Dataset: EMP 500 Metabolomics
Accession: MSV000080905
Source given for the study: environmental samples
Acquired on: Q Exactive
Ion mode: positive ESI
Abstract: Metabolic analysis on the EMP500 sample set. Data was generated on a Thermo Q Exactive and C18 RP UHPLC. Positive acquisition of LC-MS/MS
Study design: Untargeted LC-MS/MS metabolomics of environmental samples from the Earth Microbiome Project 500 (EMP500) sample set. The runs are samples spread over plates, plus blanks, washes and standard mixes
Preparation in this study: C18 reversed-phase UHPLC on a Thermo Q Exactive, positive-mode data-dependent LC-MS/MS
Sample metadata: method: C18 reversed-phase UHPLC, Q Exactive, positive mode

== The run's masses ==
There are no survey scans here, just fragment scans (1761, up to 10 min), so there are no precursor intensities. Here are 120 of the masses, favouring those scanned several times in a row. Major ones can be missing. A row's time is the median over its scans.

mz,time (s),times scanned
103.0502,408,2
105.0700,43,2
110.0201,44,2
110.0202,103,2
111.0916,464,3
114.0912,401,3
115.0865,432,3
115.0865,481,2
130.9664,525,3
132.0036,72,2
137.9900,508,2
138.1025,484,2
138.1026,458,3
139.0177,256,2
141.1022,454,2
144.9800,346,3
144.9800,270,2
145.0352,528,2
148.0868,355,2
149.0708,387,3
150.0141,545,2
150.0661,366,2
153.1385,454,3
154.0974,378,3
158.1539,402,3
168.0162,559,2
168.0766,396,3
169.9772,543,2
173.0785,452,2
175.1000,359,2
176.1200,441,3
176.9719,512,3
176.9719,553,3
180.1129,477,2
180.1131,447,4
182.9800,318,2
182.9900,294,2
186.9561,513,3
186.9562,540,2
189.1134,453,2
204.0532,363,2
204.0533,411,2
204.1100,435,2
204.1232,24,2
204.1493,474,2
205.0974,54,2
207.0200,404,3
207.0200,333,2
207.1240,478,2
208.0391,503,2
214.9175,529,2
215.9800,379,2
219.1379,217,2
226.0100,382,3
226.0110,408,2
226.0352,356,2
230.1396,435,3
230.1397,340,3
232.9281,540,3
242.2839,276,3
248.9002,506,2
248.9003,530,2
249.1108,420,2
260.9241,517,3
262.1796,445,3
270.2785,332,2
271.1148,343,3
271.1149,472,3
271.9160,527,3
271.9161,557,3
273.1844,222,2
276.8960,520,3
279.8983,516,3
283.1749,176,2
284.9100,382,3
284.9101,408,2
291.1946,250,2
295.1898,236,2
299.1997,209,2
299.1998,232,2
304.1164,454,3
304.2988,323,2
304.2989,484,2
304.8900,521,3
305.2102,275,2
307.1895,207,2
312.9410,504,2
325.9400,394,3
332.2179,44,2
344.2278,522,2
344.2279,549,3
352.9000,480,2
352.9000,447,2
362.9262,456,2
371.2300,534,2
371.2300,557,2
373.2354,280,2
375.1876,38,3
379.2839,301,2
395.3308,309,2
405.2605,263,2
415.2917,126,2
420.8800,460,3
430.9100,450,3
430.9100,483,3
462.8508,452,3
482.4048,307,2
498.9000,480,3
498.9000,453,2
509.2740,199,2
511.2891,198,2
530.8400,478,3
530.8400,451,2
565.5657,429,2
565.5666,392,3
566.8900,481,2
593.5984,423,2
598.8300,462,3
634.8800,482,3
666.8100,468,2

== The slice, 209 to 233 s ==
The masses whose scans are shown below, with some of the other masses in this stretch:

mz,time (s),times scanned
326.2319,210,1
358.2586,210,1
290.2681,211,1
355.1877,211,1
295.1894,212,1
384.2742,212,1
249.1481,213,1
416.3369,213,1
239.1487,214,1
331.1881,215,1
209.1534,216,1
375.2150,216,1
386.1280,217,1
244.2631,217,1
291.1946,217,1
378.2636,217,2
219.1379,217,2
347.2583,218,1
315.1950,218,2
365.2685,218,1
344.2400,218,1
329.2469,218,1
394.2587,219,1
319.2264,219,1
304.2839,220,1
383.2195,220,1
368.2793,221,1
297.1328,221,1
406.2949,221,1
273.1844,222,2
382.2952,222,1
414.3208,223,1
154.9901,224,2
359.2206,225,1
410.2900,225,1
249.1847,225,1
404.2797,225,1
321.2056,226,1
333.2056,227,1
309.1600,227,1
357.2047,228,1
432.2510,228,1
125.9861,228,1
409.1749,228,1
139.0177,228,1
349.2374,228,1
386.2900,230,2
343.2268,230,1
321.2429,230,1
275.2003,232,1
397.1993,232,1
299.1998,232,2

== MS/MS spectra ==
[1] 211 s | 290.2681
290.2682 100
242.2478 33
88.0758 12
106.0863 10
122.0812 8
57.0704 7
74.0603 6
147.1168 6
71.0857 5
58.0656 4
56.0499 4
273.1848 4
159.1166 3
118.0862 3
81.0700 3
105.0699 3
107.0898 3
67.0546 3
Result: Tentative composition C16H36NO3+. Confidence 0.70.
Peak assignments:
- 290.2682 C16H36NO3+ precursor
- 242.2478 C15H32NO+ (loss of CH4O2)
- 147.1168 C11H15+
- 122.0812 C4H12NO3+
- 118.0862 C5H12NO2+
- 106.0863 C4H12NO2+
- 105.0699 C8H9+
- 88.0758 C4H10NO+
- 81.0700 C6H9+
- 74.0603 C3H8NO+
- 71.0857 C5H11+
- 67.0546 C5H7+
- 58.0656 C3H8N+
- 57.0704 C4H9+
- 56.0499 C3H6N+

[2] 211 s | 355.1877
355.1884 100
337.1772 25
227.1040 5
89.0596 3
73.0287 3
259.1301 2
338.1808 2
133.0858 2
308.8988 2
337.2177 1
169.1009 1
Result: Ion C20H28NaO4+, likely [M+Na]+ of C20H28O4; structure open. Confidence 0.82.
Candidates for C20H28O4 [M+Na]+, with the chance of each:
- 0.25 CC(C)(O)c1ccc2c(c1)C(O)CC1C(C)(C(=O)O)CCCC21C
- 0.75 not listed
Peak assignments:
- 355.1884 C20H28NaO4+ precursor
- 337.1772 C20H26NaO3+ (loss of H2O)
- 259.1301 C14H20NaO3+ (loss of C6H8O)
- 227.1040 C13H16NaO2+
- 73.0287 C3H5O2+

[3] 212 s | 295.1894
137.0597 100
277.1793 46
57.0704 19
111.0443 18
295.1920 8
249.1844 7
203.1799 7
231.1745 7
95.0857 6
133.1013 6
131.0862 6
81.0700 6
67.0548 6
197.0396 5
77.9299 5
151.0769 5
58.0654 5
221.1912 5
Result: The ion is C17H27O4+. Confidence 1.00.
Peak assignments:
- 295.1920 C17H27O4+ precursor
- 277.1793 C17H25O3+ (loss of H2O)
- 249.1844 C16H25O2+ (loss of CH2O2)
- 231.1745 C16H23O+ (loss of CH2O2 + H2O)
- 221.1912 C15H25O+ (loss of C2H2O3)
- 203.1799 C15H23+ (loss of C2H4O4)
- 137.0597 C8H9O2+
- 133.1013 C10H13+
- 131.0862 C10H11+
- 111.0443 C6H7O2+
- 95.0857 C7H11+
- 81.0700 C6H9+
- 67.0548 C5H7+
- 57.0704 C4H9+

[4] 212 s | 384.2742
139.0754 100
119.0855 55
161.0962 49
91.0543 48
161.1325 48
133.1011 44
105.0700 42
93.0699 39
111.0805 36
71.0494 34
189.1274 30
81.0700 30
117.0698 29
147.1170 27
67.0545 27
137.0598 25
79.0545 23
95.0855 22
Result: Tentatively the lipid FA 20:4;O3 methyl ester (C21H34O5, [M+NH4]+). Confidence 0.51.
Peak assignments:
- 189.1274 C13H17O+
- 161.1325 C12H17+
- 161.0962 C11H13O+
- 147.1170 C11H15+
- 139.0754 C8H11O2+
- 137.0598 C8H9O2+
- 133.1011 C10H13+
- 119.0855 C9H11+
- 117.0698 C9H9+
- 111.0805 C7H11O+
- 105.0700 C8H9+
- 95.0855 C7H11+
- 93.0699 C7H9+
- 91.0543 C7H7+
- 81.0700 C6H9+
- 79.0545 C6H7+
- 71.0494 C4H7O+
- 67.0545 C5H7+

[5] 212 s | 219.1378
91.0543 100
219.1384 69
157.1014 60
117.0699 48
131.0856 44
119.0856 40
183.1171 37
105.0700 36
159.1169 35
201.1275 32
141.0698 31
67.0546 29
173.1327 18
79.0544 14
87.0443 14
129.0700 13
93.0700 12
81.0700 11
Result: The ion is C14H19O2+. Confidence 1.00.
Peak assignments:
- 219.1384 C14H19O2+ precursor
- 201.1275 C14H17O+ (loss of H2O)
- 183.1171 C14H15+ (loss of 2 H2O)
- 173.1327 C13H17+ (loss of CH2O2)
- 159.1169 C12H15+ (loss of C2H4O2)
- 157.1014 C12H13+ (loss of C2H6O2)
- 141.0698 C11H9+
- 131.0856 C10H11+ (loss of C4H8O2)
- 129.0700 C10H9+ (loss of C4H10O2)
- 119.0856 C9H11+
- 117.0699 C9H9+
- 105.0700 C8H9+
- 93.0700 C7H9+
- 91.0543 C7H7+
- 87.0443 C4H7O2+
- 81.0700 C6H9+
- 79.0544 C6H7+
- 67.0546 C5H7+

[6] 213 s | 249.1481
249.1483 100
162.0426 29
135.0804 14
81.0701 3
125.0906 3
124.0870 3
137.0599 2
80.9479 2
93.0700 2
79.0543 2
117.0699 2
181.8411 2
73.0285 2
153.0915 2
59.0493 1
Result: The ion is C15H21O3+. This scan alone may not settle the call.

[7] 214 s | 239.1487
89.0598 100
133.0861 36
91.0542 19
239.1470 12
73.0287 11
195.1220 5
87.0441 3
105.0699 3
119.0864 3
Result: Likely pentaethylene glycol, OCCOCCOCCOCCOCCO (C10H22O6, [M+H]+). Confidence 0.85. Class: Organooxygen compounds.
Candidates for C10H22O6 [M+H]+, with the chance of each:
- 0.85 pentaethylene glycol, OCCOCCOCCOCCOCCO
- 0.15 not listed
Peak assignments:
- 239.1470 C10H23O6+ precursor
- 195.1220 C8H19O5+ (loss of C2H4O)
- 133.0861 C6H13O3+ (piece *CCOCCOCCO)
- 91.0542 C7H7+
- 89.0598 C4H9O2+ (piece *CCOCCO)
- 73.0287 C3H5O2+

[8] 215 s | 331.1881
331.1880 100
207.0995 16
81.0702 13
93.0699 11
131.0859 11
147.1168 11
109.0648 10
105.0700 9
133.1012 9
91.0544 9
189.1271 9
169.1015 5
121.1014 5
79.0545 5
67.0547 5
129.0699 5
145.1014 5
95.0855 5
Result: The ion is C20H27O4+. Confidence 0.91.
Peak assignments:
- 331.1880 C20H27O4+ precursor
- 189.1271 C13H17O+
- 169.1015 C13H13+
- 147.1168 C11H15+
- 145.1014 C11H13+
- 133.1012 C10H13+
- 131.0859 C10H11+
- 129.0699 C10H9+
- 121.1014 C9H13+
- 109.0648 C7H9O+
- 105.0700 C8H9+
- 95.0855 C7H11+
- 93.0699 C7H9+
- 91.0544 C7H7+
- 81.0702 C6H9+
- 79.0545 C6H7+
- 67.0547 C5H7+

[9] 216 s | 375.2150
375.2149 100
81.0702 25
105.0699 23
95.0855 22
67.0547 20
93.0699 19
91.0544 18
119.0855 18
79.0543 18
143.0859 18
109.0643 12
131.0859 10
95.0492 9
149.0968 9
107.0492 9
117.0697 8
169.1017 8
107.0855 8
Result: The ion is C22H31O5+. This scan alone may not settle the call. Confidence 0.97.
Peak assignments:
- 375.2149 C22H31O5+ precursor
- 169.1017 C13H13+
- 149.0968 C10H13O+
- 143.0859 C11H11+
- 131.0859 C10H11+
- 119.0855 C9H11+
- 117.0697 C9H9+
- 109.0643 C7H9O+
- 107.0855 C8H11+
- 107.0492 C7H7O+
- 105.0699 C8H9+
- 95.0855 C7H11+
- 95.0492 C6H7O+
- 93.0699 C7H9+
- 91.0544 C7H7+
- 81.0702 C6H9+
- 79.0543 C6H7+
- 67.0547 C5H7+

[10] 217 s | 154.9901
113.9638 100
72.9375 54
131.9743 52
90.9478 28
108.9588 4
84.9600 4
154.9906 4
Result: Likely inorganic or metal-containing ion. Confidence 0.80.

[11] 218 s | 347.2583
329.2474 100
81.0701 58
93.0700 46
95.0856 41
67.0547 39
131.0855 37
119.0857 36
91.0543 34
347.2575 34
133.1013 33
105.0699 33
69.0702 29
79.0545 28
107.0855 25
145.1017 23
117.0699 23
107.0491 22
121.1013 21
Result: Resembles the [M+H-2H2O]+ spectrum of FA 18:2;O3 (m/z 293.2111); the precursor differs by +C4H6. That gives C22H35O3+. Treat the relationship as a lead only.
Peak assignments:
- 347.2575 C22H35O3+ precursor
- 329.2474 C22H33O2+ (loss of H2O)
- 145.1017 C11H13+
- 133.1013 C10H13+
- 131.0855 C10H11+
- 121.1013 C9H13+
- 119.0857 C9H11+
- 117.0699 C9H9+
- 107.0855 C8H11+
- 107.0491 C7H7O+
- 105.0699 C8H9+
- 95.0856 C7H11+
- 93.0700 C7H9+
- 91.0543 C7H7+
- 81.0701 C6H9+
- 79.0545 C6H7+
- 69.0702 C5H9+
- 67.0547 C5H7+

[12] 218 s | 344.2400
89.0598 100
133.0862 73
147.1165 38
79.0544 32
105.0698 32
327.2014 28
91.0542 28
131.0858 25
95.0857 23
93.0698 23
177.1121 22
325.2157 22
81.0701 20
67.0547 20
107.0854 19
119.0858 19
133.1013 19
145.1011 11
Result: Tentative composition C18H34NO5+. This scan alone may not settle the call. Confidence 0.52.
Peak assignments:
- 147.1165 C11H15+
- 145.1011 C11H13+
- 133.1013 C10H13+
- 131.0858 C10H11+
- 119.0858 C9H11+
- 107.0854 C8H11+
- 105.0698 C8H9+
- 95.0857 C7H11+
- 93.0698 C7H9+
- 91.0542 C7H7+
- 81.0701 C6H9+
- 79.0544 C6H7+
- 67.0547 C5H7+

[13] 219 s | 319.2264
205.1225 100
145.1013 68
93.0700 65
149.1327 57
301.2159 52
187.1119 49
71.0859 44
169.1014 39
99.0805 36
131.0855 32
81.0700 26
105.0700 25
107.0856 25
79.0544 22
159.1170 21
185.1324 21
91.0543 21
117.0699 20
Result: The ion is C20H31O3+. Confidence 1.00.
Peak assignments:
- 301.2159 C20H29O2+ (loss of H2O)
- 205.1225 C13H17O2+
- 187.1119 C13H15O+
- 185.1324 C14H17+
- 169.1014 C13H13+
- 159.1170 C12H15+
- 149.1327 C11H17+
- 145.1013 C11H13+
- 131.0855 C10H11+
- 117.0699 C9H9+
- 107.0856 C8H11+
- 105.0700 C8H9+
- 99.0805 C6H11O+
- 93.0700 C7H9+
- 91.0543 C7H7+
- 81.0700 C6H9+
- 79.0544 C6H7+
- 71.0859 C5H11+

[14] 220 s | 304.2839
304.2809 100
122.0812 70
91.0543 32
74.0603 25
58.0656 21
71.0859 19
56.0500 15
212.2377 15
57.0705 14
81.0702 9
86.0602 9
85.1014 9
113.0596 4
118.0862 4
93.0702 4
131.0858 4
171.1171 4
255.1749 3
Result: Formula candidates: C17H38NO3+ 0.62. If C17H38NO3+: peaks explained: 212.2377 C14H30N+, 122.0812 C4H12NO3+, 118.0862 C5H12NO2+, 113.0596 C6H9O2+, 93.0702 C7H9+, 91.0543 C7H7+, 86.0602 C4H8NO+, 85.1014 C6H13+, 81.0702 C6H9+, 74.0603 C3H8NO+, 71.0859 C5H11+, 58.0656 C3H8N+, 57.0705 C4H9+, 56.0500 C3H6N+.

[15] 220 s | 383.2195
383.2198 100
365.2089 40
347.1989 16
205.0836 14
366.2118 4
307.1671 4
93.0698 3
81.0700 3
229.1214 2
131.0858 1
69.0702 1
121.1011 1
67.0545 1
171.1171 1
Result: [M+Na]+ of C22H32O4; best candidate, uncertain: Iloprost, CC#CCC(C)C(O)C=CC1C(O)CC2CC(=CCCCC(=O)O)CC21. Confidence 0.63.
Candidates for C22H32O4 [M+Na]+, with the chance of each:
- 0.63 Iloprost, CC#CCC(C)C(O)C=CC1C(O)CC2CC(=CCCCC(=O)O)CC21
- 0.11 O=C(O)CCCC=C1CC2CC(O)C(C#CC(O)C3CCCCC3)C2C1
- 0.04 CC#CCC(C)CC=C(O)C1C(O)CC2C=C(CCCCC(=O)O)CC21
- 0.04 O=C(O)CCCC=C1CC2C1CCC(O)C2C#CCC1(O)CCCCC1
- 0.18 not listed
Peak assignments:
- 383.2198 C22H32NaO4+ precursor
- 365.2089 C22H30NaO3+ (loss of H2O)
- 307.1671 C19H24NaO2+ (loss of C3H8O2)
- 205.0836 C10H14NaO3+
- 93.0698 C7H9+
- 81.0700 C6H9+

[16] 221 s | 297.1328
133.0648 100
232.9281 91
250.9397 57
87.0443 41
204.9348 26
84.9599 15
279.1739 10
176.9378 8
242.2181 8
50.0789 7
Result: Tentative composition C15H21O6+. This scan alone may not settle the call. Some main peaks are unassigned, so the spectrum may be mixed.

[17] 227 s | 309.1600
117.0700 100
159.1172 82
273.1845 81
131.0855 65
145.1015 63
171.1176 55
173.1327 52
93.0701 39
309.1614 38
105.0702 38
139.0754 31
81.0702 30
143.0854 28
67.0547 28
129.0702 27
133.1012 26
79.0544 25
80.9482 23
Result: Tentative composition C18H26ClO2+. Confidence 0.69.
Peak assignments:
- 309.1614 C18H26ClO2+ precursor
- 273.1845 C18H25O2+ (loss of HCl)
- 173.1327 C13H17+
- 171.1176 C13H15+
- 159.1172 C12H15+
- 145.1015 C11H13+
- 143.0854 C11H11+
- 139.0754 C8H11O2+
- 133.1012 C10H13+
- 131.0855 C10H11+
- 129.0702 C10H9+
- 117.0700 C9H9+
- 105.0702 C8H9+
- 93.0701 C7H9+
- 81.0702 C6H9+
- 79.0544 C6H7+
- 67.0547 C5H7+

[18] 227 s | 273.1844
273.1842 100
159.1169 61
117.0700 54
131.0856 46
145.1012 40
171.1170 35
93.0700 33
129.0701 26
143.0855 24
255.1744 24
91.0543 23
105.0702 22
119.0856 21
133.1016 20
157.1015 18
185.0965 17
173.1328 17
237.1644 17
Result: The ion is C18H25O2+. Confidence 1.00.
Peak assignments:
- 273.1842 C18H25O2+ precursor
- 255.1744 C18H23O+ (loss of H2O)
- 237.1644 C18H21+ (loss of 2 H2O)
- 185.0965 C13H13O+ (loss of C5H12O)
- 173.1328 C13H17+
- 171.1170 C13H15+
- 159.1169 C12H15+
- 157.1015 C12H13+
- 145.1012 C11H13+
- 143.0855 C11H11+
- 133.1016 C10H13+
- 131.0856 C10H11+
- 129.0701 C10H9+
- 119.0856 C9H11+
- 117.0700 C9H9+
- 105.0702 C8H9+
- 93.0700 C7H9+
- 91.0543 C7H7+

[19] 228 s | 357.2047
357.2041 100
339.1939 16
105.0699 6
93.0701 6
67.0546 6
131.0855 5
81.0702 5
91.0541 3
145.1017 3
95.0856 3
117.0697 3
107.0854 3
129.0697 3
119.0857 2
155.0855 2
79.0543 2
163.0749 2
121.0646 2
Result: The ion is C22H29O4+. This scan alone may not settle the call. Confidence 0.94.
Peak assignments:
- 357.2041 C22H29O4+ precursor
- 339.1939 C22H27O3+ (loss of H2O)
- 163.0749 C10H11O2+
- 155.0855 C12H11+
- 145.1017 C11H13+
- 131.0855 C10H11+
- 129.0697 C10H9+
- 121.0646 C8H9O+
- 119.0857 C9H11+
- 117.0697 C9H9+
- 107.0854 C8H11+
- 105.0699 C8H9+
- 95.0856 C7H11+
- 93.0701 C7H9+
- 91.0541 C7H7+
- 81.0702 C6H9+
- 79.0543 C6H7+
- 67.0546 C5H7+

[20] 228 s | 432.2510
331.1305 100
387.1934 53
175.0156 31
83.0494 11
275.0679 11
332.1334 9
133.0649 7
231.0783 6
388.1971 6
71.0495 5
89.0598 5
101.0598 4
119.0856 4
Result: Mass differences fit C2H7N to 387.1934. Formula candidates: C21H39NO6P+ 0.16.

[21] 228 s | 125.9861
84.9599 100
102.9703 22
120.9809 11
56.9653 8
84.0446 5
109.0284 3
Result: Probably not a sample metabolite as such: calcium adduct ion, CaC3H4NO2+. Confidence 0.65.

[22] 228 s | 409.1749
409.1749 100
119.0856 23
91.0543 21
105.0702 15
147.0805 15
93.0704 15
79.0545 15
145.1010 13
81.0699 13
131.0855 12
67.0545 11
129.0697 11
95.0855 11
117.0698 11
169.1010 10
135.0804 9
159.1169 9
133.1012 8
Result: Tentative composition C21H26N2NaO5+. This ion alone may not settle the call. Confidence 0.68.
Peak assignments:
- 409.1749 C21H26N2NaO5+ precursor
- 169.1010 C13H13+
- 159.1169 C12H15+
- 147.0805 C10H11O+
- 145.1010 C11H13+
- 135.0804 C9H11O+
- 133.1012 C10H13+
- 131.0855 C10H11+
- 129.0697 C10H9+
- 119.0856 C9H11+
- 117.0698 C9H9+
- 105.0702 C8H9+
- 95.0855 C7H11+
- 93.0704 C7H9+
- 91.0543 C7H7+
- 81.0699 C6H9+
- 79.0545 C6H7+
- 67.0545 C5H7+

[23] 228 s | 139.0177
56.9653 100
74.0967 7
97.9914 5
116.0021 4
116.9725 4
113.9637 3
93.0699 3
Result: Likely inorganic or metal-containing ion. Confidence 0.80.

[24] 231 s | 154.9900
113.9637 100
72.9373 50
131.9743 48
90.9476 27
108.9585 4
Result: Likely inorganic or metal-containing ion. Confidence 0.80.

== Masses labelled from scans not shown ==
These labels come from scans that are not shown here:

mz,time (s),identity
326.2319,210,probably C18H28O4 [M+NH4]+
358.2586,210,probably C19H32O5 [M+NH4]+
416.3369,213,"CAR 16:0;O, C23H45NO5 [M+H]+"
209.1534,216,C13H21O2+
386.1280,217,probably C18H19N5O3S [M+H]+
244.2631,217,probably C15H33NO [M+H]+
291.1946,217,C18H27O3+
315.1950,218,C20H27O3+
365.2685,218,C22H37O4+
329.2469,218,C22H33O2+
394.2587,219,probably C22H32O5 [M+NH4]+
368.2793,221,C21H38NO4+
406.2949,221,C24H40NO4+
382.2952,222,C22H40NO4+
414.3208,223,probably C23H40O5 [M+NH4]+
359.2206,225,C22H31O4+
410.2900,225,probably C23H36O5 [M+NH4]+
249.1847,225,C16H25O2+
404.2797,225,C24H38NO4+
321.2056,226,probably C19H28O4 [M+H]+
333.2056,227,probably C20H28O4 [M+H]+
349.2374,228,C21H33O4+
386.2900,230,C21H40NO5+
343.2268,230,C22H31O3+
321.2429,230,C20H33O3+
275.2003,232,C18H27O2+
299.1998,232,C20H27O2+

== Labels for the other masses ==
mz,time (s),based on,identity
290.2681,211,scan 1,tentatively C16H36NO3+
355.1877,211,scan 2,probably C20H28O4 [M+Na]+
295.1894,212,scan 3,C17H27O4+
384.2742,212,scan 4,"tentatively FA 20:4;O3 methyl ester, C21H34O5 [M+NH4]+"
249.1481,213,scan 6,probably C15H21O3+
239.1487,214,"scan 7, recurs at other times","likely pentaethylene glycol, C10H22O6 [M+H]+, usually a lab contaminant (perhaps background, or a peak's tail)"
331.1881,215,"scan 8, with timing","C20H27O4+, though it may just be [M+Na]+ of the molecule that gives 326.2319 (C18H28O4)"
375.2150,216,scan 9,probably C22H31O5+
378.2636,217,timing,probably [M+NH4]+ of the molecule that gives 383.2195 (tentatively Iloprost)
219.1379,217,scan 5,C14H19O2+
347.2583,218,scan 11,C22H35O3+
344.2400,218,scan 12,tentatively C18H34NO5+
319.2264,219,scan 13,C20H31O3+
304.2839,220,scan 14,not assigned
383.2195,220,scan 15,"tentatively Iloprost, C22H32O4 [M+Na]+"
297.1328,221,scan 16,tentatively C15H21O6+ (the spectrum may be mixed)
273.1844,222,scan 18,C18H25O2+
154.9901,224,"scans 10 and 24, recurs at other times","probably an inorganic or metal-containing ion (perhaps background, or a peak's tail)"
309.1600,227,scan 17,tentatively C18H26ClO2+
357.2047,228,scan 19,probably C22H29O4+
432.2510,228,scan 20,not assigned
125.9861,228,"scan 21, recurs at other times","probably a calcium adduct ion (perhaps background, or a peak's tail)"
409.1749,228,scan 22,tentatively C21H26N2NaO5+
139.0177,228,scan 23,probably an inorganic or metal-containing ion
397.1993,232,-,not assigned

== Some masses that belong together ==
- At 220 s, 2 masses probably come from one molecule, tentatively Iloprost (C22H32O4): 383.2195 [M+Na]+ and 378.2636 [M+NH4]+.